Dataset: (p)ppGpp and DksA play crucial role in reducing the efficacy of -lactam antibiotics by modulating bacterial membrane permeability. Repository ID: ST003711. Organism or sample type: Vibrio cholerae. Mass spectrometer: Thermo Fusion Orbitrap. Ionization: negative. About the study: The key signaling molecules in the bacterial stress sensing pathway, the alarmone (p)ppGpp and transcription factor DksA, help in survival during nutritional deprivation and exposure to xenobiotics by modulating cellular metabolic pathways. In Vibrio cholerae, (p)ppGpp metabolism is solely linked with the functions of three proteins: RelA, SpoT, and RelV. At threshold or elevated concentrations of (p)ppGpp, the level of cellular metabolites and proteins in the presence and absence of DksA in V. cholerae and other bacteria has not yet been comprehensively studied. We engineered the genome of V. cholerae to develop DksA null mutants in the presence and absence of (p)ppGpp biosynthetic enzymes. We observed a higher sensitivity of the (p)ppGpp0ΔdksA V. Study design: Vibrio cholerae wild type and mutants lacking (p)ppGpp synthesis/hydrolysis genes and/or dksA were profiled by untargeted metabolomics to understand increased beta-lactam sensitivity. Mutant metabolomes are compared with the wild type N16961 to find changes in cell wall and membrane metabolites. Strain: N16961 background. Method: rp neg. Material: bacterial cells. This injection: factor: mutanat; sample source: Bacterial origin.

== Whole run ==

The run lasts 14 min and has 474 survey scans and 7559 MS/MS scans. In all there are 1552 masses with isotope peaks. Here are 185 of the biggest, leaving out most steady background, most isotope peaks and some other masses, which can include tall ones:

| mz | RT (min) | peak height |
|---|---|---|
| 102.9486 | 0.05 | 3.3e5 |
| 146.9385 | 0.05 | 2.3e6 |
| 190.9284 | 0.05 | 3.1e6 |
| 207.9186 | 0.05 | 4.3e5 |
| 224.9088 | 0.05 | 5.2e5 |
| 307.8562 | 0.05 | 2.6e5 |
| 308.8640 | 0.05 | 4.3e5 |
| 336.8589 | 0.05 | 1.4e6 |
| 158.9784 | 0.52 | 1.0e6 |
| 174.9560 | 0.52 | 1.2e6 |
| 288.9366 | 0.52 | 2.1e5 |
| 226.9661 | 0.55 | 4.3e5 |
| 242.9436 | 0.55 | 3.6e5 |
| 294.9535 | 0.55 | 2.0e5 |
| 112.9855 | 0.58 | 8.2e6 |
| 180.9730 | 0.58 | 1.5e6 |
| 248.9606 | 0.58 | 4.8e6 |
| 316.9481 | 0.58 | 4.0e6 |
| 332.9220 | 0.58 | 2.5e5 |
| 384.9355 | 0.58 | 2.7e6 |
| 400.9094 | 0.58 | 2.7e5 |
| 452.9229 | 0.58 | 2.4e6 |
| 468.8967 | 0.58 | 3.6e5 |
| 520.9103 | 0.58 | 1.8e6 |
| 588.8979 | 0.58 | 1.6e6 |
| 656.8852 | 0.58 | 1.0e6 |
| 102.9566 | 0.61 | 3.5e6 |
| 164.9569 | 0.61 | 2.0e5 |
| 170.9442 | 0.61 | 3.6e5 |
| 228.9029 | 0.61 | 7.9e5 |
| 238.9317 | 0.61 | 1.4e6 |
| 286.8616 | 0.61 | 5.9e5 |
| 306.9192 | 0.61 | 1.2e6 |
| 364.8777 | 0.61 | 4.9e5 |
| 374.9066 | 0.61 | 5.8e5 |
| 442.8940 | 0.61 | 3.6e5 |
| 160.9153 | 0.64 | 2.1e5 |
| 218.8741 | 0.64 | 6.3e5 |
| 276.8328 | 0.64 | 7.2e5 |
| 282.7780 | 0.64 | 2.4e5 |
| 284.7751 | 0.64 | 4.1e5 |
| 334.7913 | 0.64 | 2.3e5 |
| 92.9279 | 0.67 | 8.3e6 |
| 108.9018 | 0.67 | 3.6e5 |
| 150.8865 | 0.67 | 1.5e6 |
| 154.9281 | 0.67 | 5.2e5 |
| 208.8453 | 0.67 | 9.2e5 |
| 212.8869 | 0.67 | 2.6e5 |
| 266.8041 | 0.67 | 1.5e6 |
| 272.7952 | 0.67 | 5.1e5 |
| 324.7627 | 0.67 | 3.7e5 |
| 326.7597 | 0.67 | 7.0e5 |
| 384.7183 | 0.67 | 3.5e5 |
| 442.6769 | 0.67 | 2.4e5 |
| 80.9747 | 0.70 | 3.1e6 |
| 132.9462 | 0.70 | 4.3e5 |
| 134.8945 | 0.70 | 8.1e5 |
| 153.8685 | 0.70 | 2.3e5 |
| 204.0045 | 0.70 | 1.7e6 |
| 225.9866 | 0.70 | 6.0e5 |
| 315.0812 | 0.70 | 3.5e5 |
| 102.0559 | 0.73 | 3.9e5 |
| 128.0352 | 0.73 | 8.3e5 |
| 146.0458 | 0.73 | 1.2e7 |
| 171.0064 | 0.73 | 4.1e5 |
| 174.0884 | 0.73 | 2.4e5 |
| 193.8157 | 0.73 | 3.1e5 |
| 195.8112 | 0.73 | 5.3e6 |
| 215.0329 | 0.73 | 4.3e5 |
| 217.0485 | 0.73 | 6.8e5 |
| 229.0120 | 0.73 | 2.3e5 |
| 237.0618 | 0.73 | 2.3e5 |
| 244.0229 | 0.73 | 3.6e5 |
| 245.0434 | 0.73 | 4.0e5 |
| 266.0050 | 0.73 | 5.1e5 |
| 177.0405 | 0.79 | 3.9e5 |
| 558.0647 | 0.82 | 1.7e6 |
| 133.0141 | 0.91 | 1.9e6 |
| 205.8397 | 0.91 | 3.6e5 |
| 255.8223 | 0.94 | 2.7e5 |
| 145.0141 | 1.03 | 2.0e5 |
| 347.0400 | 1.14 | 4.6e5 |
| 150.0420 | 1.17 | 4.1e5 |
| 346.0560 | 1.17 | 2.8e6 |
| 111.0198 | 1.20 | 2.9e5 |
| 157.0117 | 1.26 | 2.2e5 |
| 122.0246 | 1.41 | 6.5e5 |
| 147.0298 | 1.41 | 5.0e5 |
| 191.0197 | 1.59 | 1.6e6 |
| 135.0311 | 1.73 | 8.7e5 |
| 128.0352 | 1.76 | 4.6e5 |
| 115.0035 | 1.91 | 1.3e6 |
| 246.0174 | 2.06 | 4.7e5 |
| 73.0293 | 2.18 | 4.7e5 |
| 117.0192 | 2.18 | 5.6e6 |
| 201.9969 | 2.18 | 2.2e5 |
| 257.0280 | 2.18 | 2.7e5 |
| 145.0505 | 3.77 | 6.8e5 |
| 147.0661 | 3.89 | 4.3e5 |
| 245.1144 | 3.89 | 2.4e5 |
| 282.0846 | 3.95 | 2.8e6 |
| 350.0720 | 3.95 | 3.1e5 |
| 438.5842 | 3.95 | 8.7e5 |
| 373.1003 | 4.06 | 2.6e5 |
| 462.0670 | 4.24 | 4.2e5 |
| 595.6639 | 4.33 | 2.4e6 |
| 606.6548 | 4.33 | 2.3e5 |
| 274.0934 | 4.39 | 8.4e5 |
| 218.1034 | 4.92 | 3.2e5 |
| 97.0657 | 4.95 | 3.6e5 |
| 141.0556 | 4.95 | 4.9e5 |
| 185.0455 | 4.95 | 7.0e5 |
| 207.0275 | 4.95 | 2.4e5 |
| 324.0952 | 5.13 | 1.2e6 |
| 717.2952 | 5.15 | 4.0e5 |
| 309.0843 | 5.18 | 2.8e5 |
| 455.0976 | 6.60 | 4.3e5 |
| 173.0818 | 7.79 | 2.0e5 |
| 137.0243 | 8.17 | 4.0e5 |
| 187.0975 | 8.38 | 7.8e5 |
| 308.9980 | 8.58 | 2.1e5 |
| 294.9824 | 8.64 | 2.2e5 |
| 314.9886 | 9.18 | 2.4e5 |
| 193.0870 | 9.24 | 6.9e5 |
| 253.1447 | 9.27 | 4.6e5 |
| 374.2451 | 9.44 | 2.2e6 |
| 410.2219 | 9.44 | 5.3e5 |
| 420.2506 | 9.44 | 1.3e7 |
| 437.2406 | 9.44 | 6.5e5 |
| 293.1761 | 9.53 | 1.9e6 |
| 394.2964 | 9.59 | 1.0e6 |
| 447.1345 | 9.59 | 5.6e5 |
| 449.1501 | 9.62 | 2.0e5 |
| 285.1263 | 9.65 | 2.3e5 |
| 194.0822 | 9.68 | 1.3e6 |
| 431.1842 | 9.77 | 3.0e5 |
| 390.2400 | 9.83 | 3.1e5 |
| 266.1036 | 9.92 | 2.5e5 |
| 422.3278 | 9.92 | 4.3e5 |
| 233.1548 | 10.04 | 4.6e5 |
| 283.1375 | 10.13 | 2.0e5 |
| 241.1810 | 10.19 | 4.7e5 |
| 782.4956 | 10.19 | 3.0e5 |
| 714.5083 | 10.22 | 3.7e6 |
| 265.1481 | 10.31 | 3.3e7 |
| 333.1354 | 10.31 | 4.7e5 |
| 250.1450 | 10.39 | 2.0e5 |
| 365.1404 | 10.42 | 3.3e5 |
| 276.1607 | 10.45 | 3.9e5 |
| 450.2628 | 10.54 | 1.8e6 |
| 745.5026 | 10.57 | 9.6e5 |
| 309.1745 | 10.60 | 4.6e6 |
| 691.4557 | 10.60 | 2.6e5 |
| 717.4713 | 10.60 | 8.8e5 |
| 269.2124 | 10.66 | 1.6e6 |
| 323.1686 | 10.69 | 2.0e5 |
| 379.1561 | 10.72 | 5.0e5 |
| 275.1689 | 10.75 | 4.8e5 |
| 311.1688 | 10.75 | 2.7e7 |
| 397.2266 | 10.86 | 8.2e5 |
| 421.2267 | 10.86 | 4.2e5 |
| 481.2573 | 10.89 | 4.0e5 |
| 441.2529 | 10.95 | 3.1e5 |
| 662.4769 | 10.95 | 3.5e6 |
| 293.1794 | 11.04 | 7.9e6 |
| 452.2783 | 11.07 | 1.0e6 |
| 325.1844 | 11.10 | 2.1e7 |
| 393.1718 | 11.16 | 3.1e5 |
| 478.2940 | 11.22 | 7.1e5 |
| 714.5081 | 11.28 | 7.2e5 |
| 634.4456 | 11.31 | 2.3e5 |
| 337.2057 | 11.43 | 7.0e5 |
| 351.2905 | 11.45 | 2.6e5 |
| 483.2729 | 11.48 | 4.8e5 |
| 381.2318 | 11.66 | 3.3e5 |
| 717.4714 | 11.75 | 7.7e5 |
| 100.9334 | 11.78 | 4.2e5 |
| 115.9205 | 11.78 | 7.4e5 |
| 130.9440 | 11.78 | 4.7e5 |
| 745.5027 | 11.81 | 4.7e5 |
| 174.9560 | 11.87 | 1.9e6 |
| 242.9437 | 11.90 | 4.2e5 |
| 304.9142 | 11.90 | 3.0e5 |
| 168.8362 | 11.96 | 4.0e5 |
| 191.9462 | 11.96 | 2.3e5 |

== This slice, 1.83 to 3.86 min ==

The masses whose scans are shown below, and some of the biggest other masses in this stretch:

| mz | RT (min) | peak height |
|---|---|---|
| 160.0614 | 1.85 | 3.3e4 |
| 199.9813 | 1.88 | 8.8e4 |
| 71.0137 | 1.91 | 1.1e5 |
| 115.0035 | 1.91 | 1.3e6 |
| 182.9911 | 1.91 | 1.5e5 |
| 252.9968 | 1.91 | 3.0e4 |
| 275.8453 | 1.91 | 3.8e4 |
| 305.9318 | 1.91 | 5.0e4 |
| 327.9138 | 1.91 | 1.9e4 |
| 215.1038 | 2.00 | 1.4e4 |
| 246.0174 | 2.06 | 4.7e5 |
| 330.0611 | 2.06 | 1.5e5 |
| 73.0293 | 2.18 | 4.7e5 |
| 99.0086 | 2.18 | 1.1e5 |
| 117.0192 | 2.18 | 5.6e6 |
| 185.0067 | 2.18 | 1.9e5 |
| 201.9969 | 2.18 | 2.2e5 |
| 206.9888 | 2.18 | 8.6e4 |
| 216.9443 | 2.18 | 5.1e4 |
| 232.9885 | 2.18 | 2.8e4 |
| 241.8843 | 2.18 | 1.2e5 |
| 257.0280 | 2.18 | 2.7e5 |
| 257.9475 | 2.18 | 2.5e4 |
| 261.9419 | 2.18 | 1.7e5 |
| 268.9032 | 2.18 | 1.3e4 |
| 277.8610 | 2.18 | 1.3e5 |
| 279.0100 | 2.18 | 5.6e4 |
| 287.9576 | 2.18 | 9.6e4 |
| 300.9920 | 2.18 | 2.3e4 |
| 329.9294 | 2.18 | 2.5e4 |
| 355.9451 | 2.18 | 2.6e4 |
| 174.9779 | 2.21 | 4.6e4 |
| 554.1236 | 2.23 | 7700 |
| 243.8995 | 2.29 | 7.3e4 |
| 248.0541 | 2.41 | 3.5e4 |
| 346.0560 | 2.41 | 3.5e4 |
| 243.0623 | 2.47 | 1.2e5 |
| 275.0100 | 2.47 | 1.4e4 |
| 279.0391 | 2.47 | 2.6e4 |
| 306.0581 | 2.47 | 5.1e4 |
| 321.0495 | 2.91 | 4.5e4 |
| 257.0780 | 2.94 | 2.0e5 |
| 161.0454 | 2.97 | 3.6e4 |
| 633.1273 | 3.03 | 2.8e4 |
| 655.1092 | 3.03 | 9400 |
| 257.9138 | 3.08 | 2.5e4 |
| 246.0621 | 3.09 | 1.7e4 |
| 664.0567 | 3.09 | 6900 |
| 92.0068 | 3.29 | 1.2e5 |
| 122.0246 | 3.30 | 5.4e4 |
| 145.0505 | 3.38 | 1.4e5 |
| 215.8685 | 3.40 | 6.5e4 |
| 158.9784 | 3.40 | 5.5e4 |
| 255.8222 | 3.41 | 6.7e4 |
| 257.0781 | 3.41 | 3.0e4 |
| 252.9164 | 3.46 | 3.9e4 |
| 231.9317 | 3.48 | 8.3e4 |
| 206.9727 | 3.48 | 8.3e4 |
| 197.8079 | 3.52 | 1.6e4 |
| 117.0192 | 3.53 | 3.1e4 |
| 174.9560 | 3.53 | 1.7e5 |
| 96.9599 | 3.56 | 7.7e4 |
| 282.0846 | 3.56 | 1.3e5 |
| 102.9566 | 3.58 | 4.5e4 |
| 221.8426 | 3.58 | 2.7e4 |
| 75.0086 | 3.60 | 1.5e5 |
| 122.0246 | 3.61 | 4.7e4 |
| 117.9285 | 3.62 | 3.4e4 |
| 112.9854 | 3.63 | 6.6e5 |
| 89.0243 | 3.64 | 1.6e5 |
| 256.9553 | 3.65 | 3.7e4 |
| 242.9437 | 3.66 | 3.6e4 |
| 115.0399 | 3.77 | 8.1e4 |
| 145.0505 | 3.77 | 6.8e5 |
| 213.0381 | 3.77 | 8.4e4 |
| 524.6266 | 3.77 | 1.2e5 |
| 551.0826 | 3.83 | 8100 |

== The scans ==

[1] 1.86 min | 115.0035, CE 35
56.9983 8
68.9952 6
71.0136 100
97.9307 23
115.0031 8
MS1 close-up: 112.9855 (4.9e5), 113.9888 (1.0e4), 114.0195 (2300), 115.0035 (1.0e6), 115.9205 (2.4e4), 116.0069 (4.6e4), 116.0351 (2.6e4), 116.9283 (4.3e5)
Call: The ion is C4H3O4-.
Annotated peaks: 56.9983 C2HO2- (loss of C2H2O2) | 71.0136 C3H3O2- (loss of CO2) | 115.0031 C4H3O4- precursor

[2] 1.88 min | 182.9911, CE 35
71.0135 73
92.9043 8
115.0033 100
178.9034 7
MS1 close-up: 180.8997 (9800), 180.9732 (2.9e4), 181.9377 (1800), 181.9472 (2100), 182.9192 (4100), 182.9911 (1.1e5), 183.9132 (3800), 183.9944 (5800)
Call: Comes out with scan 1, and together they fit one molecule, C4H4O4, as [M-H]- there and [M-H+HCOONa]- here. So this ion is probably C5H4NaO6-.
Annotated peaks: 71.0135 C3H3O2- (loss of C2HNaO4) | 115.0033 C4H3O4- (loss of CHNaO2)

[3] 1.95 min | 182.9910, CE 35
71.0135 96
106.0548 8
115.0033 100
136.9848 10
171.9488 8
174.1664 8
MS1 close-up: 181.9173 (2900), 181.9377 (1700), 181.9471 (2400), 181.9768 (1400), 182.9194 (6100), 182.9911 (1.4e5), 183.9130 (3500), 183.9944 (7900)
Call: Appears at about the same time as scan 1, and together they fit one molecule, C4H4O4, as [M-H]- there and [M-H+HCOONa]- here. That would make the ion C5H4NaO6-.
Annotated peaks: 71.0135 C3H3O2- (loss of C2HNaO4) | 115.0033 C4H3O4- (loss of CHNaO2) | 136.9848 C4H2NaO4- (loss of CH2O2)

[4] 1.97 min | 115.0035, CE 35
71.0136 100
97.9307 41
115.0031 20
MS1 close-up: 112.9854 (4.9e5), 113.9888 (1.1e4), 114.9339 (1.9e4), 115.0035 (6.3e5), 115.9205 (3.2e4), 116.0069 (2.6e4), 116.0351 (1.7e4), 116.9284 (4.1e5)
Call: The ion is C4H3O4-.
Annotated peaks: 71.0136 C3H3O2- (loss of CO2) | 115.0031 C4H3O4- precursor

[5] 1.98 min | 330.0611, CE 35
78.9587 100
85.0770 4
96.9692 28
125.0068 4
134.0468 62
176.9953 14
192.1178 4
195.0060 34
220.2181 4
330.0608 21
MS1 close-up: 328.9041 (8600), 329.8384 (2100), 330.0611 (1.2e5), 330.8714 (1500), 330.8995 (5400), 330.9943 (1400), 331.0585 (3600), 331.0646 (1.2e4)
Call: Neutral formula C10H14N5O6P ([M-H]-); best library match Deoxyadenosine monophosphate, SMILES n1cn(C2CC(O)C(COP(=O)(O)O)O2)c2ncnc(N)c12.
Annotated peaks: 78.9587 O3P- metaphosphate | 96.9692 H2O4P- dihydrogen phosphate | 134.0468 C5H4N5- deprotonated adenine | 176.9953 C5H6O5P- (loss of C5H7N5O) | 195.0060 C5H8O6P- (piece *C1CC(O)C(COP(=O)(O)O)O1) | 330.0608 C10H13N5O6P- precursor

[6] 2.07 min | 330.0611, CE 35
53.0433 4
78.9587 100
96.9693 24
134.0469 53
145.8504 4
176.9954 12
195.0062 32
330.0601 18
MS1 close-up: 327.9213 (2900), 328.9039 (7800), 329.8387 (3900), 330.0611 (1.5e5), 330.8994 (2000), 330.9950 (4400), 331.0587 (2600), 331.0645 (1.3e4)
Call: Neutral formula C10H14N5O6P ([M-H]-); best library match Deoxyadenosine monophosphate, SMILES c1nc(N)c2ncn(C3CC(O)C(COP(=O)(O)O)O3)c2n1. Belongs to Nucleosides, nucleotides, and analogues > Purine nucleotides.
Annotated peaks: 78.9587 O3P- metaphosphate | 96.9693 H2O4P- dihydrogen phosphate | 134.0469 C5H4N5- deprotonated adenine | 176.9954 C5H6O5P- (loss of C5H7N5O) | 195.0062 C5H8O6P- (piece *C1CC(O)C(COP(=O)(O)O)O1) | 330.0601 C10H13N5O6P- precursor

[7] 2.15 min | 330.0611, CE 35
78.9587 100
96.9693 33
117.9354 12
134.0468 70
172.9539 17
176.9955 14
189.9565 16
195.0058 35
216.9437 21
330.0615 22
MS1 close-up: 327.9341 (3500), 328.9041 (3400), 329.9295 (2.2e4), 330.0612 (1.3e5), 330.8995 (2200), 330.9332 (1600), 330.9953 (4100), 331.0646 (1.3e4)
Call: The ion is C10H13N5O6P-. Likely class: Purine nucleotides.
Annotated peaks: 78.9587 O3P- | 96.9693 H2O4P- | 134.0468 C5H4N5- (loss of C5H9O6P) | 176.9955 C5H6O5P- (loss of C5H7N5O) | 195.0058 C5H8O6P- (loss of C5H5N5) | 330.0615 C10H13N5O6P- precursor

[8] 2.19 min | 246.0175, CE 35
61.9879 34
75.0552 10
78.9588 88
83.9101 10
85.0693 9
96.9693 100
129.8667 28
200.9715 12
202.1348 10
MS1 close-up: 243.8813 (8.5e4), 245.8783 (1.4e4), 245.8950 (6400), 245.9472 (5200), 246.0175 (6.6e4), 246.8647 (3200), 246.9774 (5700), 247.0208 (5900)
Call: The ion is C8H9NO6P-.
Annotated peaks: 78.9588 O3P- (loss of C8H9NO3) | 96.9693 H2O4P- (loss of C8H7NO2)

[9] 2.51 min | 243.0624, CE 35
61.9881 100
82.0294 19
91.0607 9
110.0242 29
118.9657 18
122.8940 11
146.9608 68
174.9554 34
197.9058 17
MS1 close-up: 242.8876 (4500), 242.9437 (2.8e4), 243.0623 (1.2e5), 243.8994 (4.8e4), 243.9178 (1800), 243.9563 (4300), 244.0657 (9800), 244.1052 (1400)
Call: The ion is C9H11N2O6-.
Annotated peaks: 82.0294 C4H4NO- (loss of C5H7NO5) | 110.0242 C5H4NO2- (loss of C4H7NO4)

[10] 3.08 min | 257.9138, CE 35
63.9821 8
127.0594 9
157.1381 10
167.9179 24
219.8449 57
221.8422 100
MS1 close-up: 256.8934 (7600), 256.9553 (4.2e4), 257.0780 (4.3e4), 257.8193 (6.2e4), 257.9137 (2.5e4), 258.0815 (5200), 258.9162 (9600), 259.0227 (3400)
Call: Reads as inorganic or metal-containing ion. The spectrum may be mixed.

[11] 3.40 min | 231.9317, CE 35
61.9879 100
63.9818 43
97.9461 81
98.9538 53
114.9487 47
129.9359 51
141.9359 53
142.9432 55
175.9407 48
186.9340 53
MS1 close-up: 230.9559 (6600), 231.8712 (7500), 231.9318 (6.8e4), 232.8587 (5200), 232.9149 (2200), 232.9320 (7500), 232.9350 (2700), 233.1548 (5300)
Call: Reads as inorganic or metal-containing ion.

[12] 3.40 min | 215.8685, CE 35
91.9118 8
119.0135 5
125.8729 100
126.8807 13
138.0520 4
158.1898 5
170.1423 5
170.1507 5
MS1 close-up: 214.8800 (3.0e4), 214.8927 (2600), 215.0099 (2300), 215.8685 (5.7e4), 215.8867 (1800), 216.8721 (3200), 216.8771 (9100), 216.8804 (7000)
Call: Reads as inorganic or metal-containing ion.

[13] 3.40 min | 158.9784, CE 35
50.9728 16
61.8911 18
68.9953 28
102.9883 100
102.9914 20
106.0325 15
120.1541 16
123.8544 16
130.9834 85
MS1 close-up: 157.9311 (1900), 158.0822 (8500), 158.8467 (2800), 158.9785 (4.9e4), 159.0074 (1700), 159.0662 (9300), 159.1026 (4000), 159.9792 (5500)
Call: Reads as magnesium adduct ion (MgC3H3O6-). This scan alone may not settle the call.

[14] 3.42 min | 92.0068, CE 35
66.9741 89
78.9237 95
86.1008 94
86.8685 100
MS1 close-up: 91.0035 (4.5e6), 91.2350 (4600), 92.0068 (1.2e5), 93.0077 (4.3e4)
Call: Reads as inorganic or metal-containing ion.

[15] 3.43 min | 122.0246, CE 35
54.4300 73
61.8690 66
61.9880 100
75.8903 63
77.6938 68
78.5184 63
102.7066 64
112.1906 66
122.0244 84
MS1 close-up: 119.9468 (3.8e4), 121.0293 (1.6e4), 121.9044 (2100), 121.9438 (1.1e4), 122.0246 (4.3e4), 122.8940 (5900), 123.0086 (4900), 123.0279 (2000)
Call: Ion formula probably C6H4NO2-. This scan alone may not settle the call. Some main peaks are unassigned, so the spectrum may be mixed.

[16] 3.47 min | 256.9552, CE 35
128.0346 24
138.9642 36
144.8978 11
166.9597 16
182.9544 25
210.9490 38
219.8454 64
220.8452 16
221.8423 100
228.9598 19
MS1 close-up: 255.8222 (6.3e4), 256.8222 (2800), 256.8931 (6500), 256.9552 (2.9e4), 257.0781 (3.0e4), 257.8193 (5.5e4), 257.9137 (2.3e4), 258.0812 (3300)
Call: Reads as inorganic or metal-containing ion. The spectrum may be mixed.

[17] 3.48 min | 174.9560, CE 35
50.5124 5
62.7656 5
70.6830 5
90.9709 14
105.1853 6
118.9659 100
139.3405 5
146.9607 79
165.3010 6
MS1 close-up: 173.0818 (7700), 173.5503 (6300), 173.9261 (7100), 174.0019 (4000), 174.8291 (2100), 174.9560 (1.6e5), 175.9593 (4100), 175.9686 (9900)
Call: Reads as calcium adduct ion (CaC3H3O6-).

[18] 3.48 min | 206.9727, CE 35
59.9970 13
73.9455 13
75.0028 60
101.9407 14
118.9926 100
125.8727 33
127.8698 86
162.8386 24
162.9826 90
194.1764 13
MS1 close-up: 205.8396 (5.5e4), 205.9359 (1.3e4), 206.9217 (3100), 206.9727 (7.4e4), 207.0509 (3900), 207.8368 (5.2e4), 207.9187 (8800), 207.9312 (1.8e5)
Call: Reads as inorganic or metal-containing ion.

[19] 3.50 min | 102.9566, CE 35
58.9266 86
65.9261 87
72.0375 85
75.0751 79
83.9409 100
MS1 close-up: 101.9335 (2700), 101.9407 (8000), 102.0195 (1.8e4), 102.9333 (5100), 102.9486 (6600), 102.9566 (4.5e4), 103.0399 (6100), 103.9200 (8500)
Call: Reads as inorganic or metal-containing ion.

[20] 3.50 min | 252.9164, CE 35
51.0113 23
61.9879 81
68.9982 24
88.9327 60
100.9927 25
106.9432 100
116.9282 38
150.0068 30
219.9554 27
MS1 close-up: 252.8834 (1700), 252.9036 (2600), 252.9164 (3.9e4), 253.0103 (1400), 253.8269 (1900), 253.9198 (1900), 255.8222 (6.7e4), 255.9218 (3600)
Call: Reads as inorganic or metal-containing ion.

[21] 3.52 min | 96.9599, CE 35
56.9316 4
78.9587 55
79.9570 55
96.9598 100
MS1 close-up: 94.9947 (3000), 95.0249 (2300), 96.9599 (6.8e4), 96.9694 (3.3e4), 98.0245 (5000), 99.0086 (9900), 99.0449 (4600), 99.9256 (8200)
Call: Reads as inorganic or metal-containing ion. This scan alone may not settle the call.

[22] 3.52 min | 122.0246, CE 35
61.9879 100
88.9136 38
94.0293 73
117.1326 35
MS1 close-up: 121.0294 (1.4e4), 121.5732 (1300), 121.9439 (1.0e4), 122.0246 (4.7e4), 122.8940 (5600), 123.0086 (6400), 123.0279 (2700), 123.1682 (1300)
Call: Ion formula probably C6H4NO2-. This scan alone may not settle the call. Some main peaks are unassigned, so the spectrum may be mixed.

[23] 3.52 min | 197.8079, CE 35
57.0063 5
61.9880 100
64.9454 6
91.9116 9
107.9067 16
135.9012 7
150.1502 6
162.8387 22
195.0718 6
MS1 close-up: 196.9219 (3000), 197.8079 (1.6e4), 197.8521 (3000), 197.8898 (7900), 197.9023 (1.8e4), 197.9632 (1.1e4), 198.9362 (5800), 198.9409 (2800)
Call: Reads as inorganic or metal-containing ion. The spectrum may be mixed.

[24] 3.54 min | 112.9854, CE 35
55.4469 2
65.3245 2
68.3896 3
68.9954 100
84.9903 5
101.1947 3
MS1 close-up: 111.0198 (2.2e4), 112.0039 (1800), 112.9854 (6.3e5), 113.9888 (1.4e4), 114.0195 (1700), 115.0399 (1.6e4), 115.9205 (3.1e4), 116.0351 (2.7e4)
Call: Likely Trifluoroacetic acid, O=C(O)C(F)(F)F (C2HF3O2, [M-H]-). Likely class: Carboxylic acids and derivatives.
Annotated peaks: 68.9954 CF3- (loss of CO2) | 84.9903 CF3O- (loss of CO)
Possible structures for C2HF3O2 [M-H]- (probability): 0.81 Trifluoroacetic acid, O=C(O)C(F)(F)F | 0.19 something else

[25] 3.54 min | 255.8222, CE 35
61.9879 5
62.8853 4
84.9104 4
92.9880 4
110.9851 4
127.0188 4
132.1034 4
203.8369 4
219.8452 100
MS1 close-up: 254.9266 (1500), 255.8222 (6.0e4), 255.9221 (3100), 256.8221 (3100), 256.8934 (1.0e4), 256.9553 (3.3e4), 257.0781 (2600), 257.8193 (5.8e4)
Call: Reads as inorganic or metal-containing ion.

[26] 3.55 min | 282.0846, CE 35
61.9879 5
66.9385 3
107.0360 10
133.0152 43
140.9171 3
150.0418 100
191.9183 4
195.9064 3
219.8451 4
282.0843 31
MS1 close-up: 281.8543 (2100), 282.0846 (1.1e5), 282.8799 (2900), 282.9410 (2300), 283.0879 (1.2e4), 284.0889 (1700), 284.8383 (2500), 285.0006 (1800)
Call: [M-H]- of C10H13N5O5; a weak lead is Guanosine, Nc1nc2c(ncn2C2OC(CO)C(O)C2O)c(=O)[nH]1 or something close to it.
Annotated peaks: 107.0360 C4H3N4- (loss of C6H9NO5) | 150.0418 C5H4N5O- (loss of C5H8O4) | 282.0843 C10H12N5O5- precursor
Possible structures for C10H13N5O5 [M-H]- (probability): 0.41 Guanosine, Nc1nc2c(ncn2C2OC(CO)C(O)C2O)c(=O)[nH]1 | 0.59 something else

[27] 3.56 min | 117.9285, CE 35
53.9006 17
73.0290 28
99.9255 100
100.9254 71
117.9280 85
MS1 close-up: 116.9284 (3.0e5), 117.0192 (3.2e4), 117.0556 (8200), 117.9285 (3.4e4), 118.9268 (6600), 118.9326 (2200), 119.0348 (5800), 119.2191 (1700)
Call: Reads as inorganic or metal-containing ion.

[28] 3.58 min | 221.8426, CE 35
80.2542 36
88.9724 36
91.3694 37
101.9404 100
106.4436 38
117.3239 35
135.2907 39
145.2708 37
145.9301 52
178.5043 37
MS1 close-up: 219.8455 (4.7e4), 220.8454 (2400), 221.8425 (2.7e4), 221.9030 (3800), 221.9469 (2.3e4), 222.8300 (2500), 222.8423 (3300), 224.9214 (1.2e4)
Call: Reads as inorganic or metal-containing ion.

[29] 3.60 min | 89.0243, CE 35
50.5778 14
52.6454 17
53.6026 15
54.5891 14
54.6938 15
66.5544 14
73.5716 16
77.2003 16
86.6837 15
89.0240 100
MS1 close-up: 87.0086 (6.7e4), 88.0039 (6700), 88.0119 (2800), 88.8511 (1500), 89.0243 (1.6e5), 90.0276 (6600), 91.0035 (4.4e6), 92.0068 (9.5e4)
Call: Ion formula probably C3H5O3-. Possibly formed in the source. Some main peaks are unassigned, so the spectrum may be mixed.

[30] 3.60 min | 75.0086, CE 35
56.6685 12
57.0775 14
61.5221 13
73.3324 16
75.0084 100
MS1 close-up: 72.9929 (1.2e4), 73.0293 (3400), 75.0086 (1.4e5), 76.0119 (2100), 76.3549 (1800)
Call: The ion is C2H3O3-. This scan alone may not settle the call.

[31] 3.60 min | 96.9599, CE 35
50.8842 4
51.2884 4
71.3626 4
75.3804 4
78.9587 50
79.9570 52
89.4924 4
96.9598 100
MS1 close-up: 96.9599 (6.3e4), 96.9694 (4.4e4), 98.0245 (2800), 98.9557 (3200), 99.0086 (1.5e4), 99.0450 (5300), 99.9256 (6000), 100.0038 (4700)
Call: Reads as inorganic or metal-containing ion. This scan alone may not settle the call.

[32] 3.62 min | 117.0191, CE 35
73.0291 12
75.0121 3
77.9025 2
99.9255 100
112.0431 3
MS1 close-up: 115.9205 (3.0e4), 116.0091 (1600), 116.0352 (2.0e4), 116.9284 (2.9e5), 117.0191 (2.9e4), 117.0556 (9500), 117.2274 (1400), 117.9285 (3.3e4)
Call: Ion formula probably C4H5O4-. This scan alone may not settle the call. Some main peaks are unassigned, so the spectrum may be mixed. The spectrum may be mixed.

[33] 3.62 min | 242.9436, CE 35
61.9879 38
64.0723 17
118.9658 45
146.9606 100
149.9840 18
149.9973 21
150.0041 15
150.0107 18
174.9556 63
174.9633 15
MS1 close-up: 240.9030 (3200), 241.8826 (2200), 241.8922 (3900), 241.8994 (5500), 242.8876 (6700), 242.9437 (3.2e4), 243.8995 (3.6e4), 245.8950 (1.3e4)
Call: Reads as inorganic or metal-containing ion.

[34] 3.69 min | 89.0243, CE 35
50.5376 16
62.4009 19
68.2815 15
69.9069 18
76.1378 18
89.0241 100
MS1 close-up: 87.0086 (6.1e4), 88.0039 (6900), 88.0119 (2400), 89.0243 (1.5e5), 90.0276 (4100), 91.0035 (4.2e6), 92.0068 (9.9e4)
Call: Ion formula probably C3H5O3-. Possibly formed in the source.

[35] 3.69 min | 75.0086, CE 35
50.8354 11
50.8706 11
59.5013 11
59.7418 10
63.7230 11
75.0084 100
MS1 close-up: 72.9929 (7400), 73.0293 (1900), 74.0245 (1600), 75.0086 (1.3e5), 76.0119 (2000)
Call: The ion is C2H3O3-. This scan alone may not settle the call.

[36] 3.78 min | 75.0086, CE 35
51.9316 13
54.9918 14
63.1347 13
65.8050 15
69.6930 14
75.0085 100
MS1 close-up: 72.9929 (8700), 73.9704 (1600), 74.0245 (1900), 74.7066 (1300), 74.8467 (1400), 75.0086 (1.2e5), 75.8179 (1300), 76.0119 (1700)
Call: The ion is C2H3O3-. This scan alone may not settle the call.

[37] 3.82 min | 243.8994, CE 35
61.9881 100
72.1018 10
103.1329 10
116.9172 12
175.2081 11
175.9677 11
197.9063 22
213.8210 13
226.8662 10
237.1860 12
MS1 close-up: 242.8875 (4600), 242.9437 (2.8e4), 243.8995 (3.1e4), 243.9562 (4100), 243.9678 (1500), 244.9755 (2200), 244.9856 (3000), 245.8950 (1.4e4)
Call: Reads as inorganic or metal-containing ion. This scan alone may not settle the call.

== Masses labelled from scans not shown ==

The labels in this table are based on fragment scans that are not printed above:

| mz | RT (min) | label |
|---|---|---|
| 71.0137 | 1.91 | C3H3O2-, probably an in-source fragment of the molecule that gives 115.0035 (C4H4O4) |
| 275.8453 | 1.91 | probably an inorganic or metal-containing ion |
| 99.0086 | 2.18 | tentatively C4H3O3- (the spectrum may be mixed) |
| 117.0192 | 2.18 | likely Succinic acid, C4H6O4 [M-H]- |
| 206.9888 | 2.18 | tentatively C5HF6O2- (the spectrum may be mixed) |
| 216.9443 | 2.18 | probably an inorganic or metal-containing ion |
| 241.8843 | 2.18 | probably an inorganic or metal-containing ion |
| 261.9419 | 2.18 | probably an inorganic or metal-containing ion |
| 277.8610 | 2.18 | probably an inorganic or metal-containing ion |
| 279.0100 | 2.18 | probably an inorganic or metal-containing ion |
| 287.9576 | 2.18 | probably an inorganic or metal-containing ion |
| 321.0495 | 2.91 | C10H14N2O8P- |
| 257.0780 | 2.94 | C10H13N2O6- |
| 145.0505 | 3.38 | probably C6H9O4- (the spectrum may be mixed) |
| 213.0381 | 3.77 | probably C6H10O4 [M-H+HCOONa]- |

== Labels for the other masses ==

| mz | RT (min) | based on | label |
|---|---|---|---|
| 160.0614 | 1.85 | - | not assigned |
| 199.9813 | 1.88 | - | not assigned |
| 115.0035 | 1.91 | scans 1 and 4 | C4H3O4-, which with 182.9911, 252.9968 and 71.0137 fits [M-H]- of C4H4O4 |
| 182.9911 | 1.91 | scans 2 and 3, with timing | probably [M-H+HCOONa]- of the molecule that gives 115.0035 (C4H4O4) |
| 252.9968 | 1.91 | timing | probably [2M+Na-2H]- of the molecule that gives 115.0035 (C4H4O4) |
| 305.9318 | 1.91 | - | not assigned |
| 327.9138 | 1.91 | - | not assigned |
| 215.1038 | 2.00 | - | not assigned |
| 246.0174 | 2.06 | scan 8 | C8H9NO6P- |
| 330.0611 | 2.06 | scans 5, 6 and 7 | putatively Deoxyadenosine monophosphate, C10H14N5O6P [M-H]- |
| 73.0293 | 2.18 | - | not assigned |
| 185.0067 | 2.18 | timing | probably [M-H+HCOONa]- of the molecule that gives 117.0192 (likely Succinic acid) |
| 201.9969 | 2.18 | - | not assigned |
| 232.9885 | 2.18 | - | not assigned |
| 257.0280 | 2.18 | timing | probably [2M+Na-2H]- of the molecule that gives 117.0192 (likely Succinic acid) |
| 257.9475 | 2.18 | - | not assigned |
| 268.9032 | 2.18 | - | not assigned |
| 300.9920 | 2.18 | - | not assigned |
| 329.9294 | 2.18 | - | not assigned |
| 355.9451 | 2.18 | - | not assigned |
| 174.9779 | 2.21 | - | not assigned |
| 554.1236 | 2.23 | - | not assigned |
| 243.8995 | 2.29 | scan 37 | probably an inorganic or metal-containing ion |
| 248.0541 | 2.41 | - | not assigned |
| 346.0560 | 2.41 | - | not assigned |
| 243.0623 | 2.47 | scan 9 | C9H11N2O6-, which with 279.0391 and 306.0581 fits [M-H]- of C9H12N2O6 |
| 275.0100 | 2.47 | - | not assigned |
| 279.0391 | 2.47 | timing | probably [M+Cl]- of the molecule that gives 243.0623 (C9H12N2O6) |
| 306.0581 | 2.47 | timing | probably [M+NO3]- of the molecule that gives 243.0623 (C9H12N2O6) |
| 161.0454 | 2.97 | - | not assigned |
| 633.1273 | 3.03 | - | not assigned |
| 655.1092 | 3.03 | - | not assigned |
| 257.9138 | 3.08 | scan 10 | probably an inorganic or metal-containing ion |
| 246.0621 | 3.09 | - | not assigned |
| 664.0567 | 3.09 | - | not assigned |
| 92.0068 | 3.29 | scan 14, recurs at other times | probably an inorganic or metal-containing ion (perhaps background, or a peak's tail) |
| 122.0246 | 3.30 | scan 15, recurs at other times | tentatively C6H4NO2- (the spectrum may be mixed) (perhaps background, or a peak's tail) |
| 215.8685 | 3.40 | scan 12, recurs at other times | probably an inorganic or metal-containing ion (perhaps background, or a peak's tail) |
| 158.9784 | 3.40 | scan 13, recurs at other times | probably a magnesium adduct ion (perhaps background, or a peak's tail) |
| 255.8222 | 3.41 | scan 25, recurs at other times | probably an inorganic or metal-containing ion (perhaps background, or a peak's tail) |
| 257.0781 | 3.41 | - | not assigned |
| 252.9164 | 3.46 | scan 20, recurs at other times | probably an inorganic or metal-containing ion (perhaps background, or a peak's tail) |
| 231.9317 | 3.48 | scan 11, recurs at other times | probably an inorganic or metal-containing ion (perhaps background, or a peak's tail) |
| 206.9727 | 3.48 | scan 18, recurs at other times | probably an inorganic or metal-containing ion (perhaps background, or a peak's tail) |
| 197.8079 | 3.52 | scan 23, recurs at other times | probably an inorganic or metal-containing ion (perhaps background, or a peak's tail) |
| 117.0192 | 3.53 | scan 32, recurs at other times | tentatively C4H5O4- (the spectrum may be mixed) (perhaps background, or a peak's tail) |
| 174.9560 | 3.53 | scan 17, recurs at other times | probably a calcium adduct ion (perhaps background, or a peak's tail) |
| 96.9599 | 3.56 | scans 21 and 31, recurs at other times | probably an inorganic or metal-containing ion (perhaps background, or a peak's tail) |
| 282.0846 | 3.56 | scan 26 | tentatively Guanosine or an isomer, C10H13N5O5 [M-H]- |
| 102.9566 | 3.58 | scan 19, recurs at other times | probably an inorganic or metal-containing ion (perhaps background, or a peak's tail) |
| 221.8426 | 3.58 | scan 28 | probably an inorganic or metal-containing ion |
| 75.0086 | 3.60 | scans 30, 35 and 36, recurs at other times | probably C2H3O3- (perhaps background, or a peak's tail) |
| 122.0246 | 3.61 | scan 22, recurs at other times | tentatively C6H4NO2- (the spectrum may be mixed) (perhaps background, or a peak's tail) |
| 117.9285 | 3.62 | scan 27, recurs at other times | probably an inorganic or metal-containing ion (perhaps background, or a peak's tail) |
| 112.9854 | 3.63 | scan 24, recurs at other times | likely Trifluoroacetic acid, C2HF3O2 [M-H]-, usually a lab contaminant (perhaps background, or a peak's tail) |
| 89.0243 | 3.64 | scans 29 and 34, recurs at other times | tentatively C3H5O3- (the spectrum may be mixed) (perhaps background, or a peak's tail) |
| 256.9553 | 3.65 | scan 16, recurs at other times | probably an inorganic or metal-containing ion (perhaps background, or a peak's tail) |
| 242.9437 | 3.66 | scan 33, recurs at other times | probably an inorganic or metal-containing ion (perhaps background, or a peak's tail) |
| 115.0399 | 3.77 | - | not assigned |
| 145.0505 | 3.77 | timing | probably [M-H]- of the molecule that gives 213.0381 (C6H10O4) |
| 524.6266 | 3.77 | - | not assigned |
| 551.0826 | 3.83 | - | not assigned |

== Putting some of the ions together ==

- At 1.91 min, 4 masses probably come from one molecule, C4H4O4: 115.0035 [M-H]-, 182.9911 [M-H+HCOONa]-, 252.9968 [2M+Na-2H]- and 71.0137 fragment.
- At 2.18 min, 3 masses probably come from one molecule, likely Succinic acid (C4H6O4): 117.0192 [M-H]-, 185.0067 [M-H+HCOONa]- and 257.0280 [2M+Na-2H]-.
- At 2.47 min, 3 masses probably come from one molecule, C9H12N2O6: 243.0623 [M-H]-, 279.0391 [M+Cl]- and 306.0581 [M+NO3]-.
- At 3.77 min, 2 masses probably come from one molecule, C6H10O4: 213.0381 [M-H+HCOONa]- and 145.0505 [M-H]-.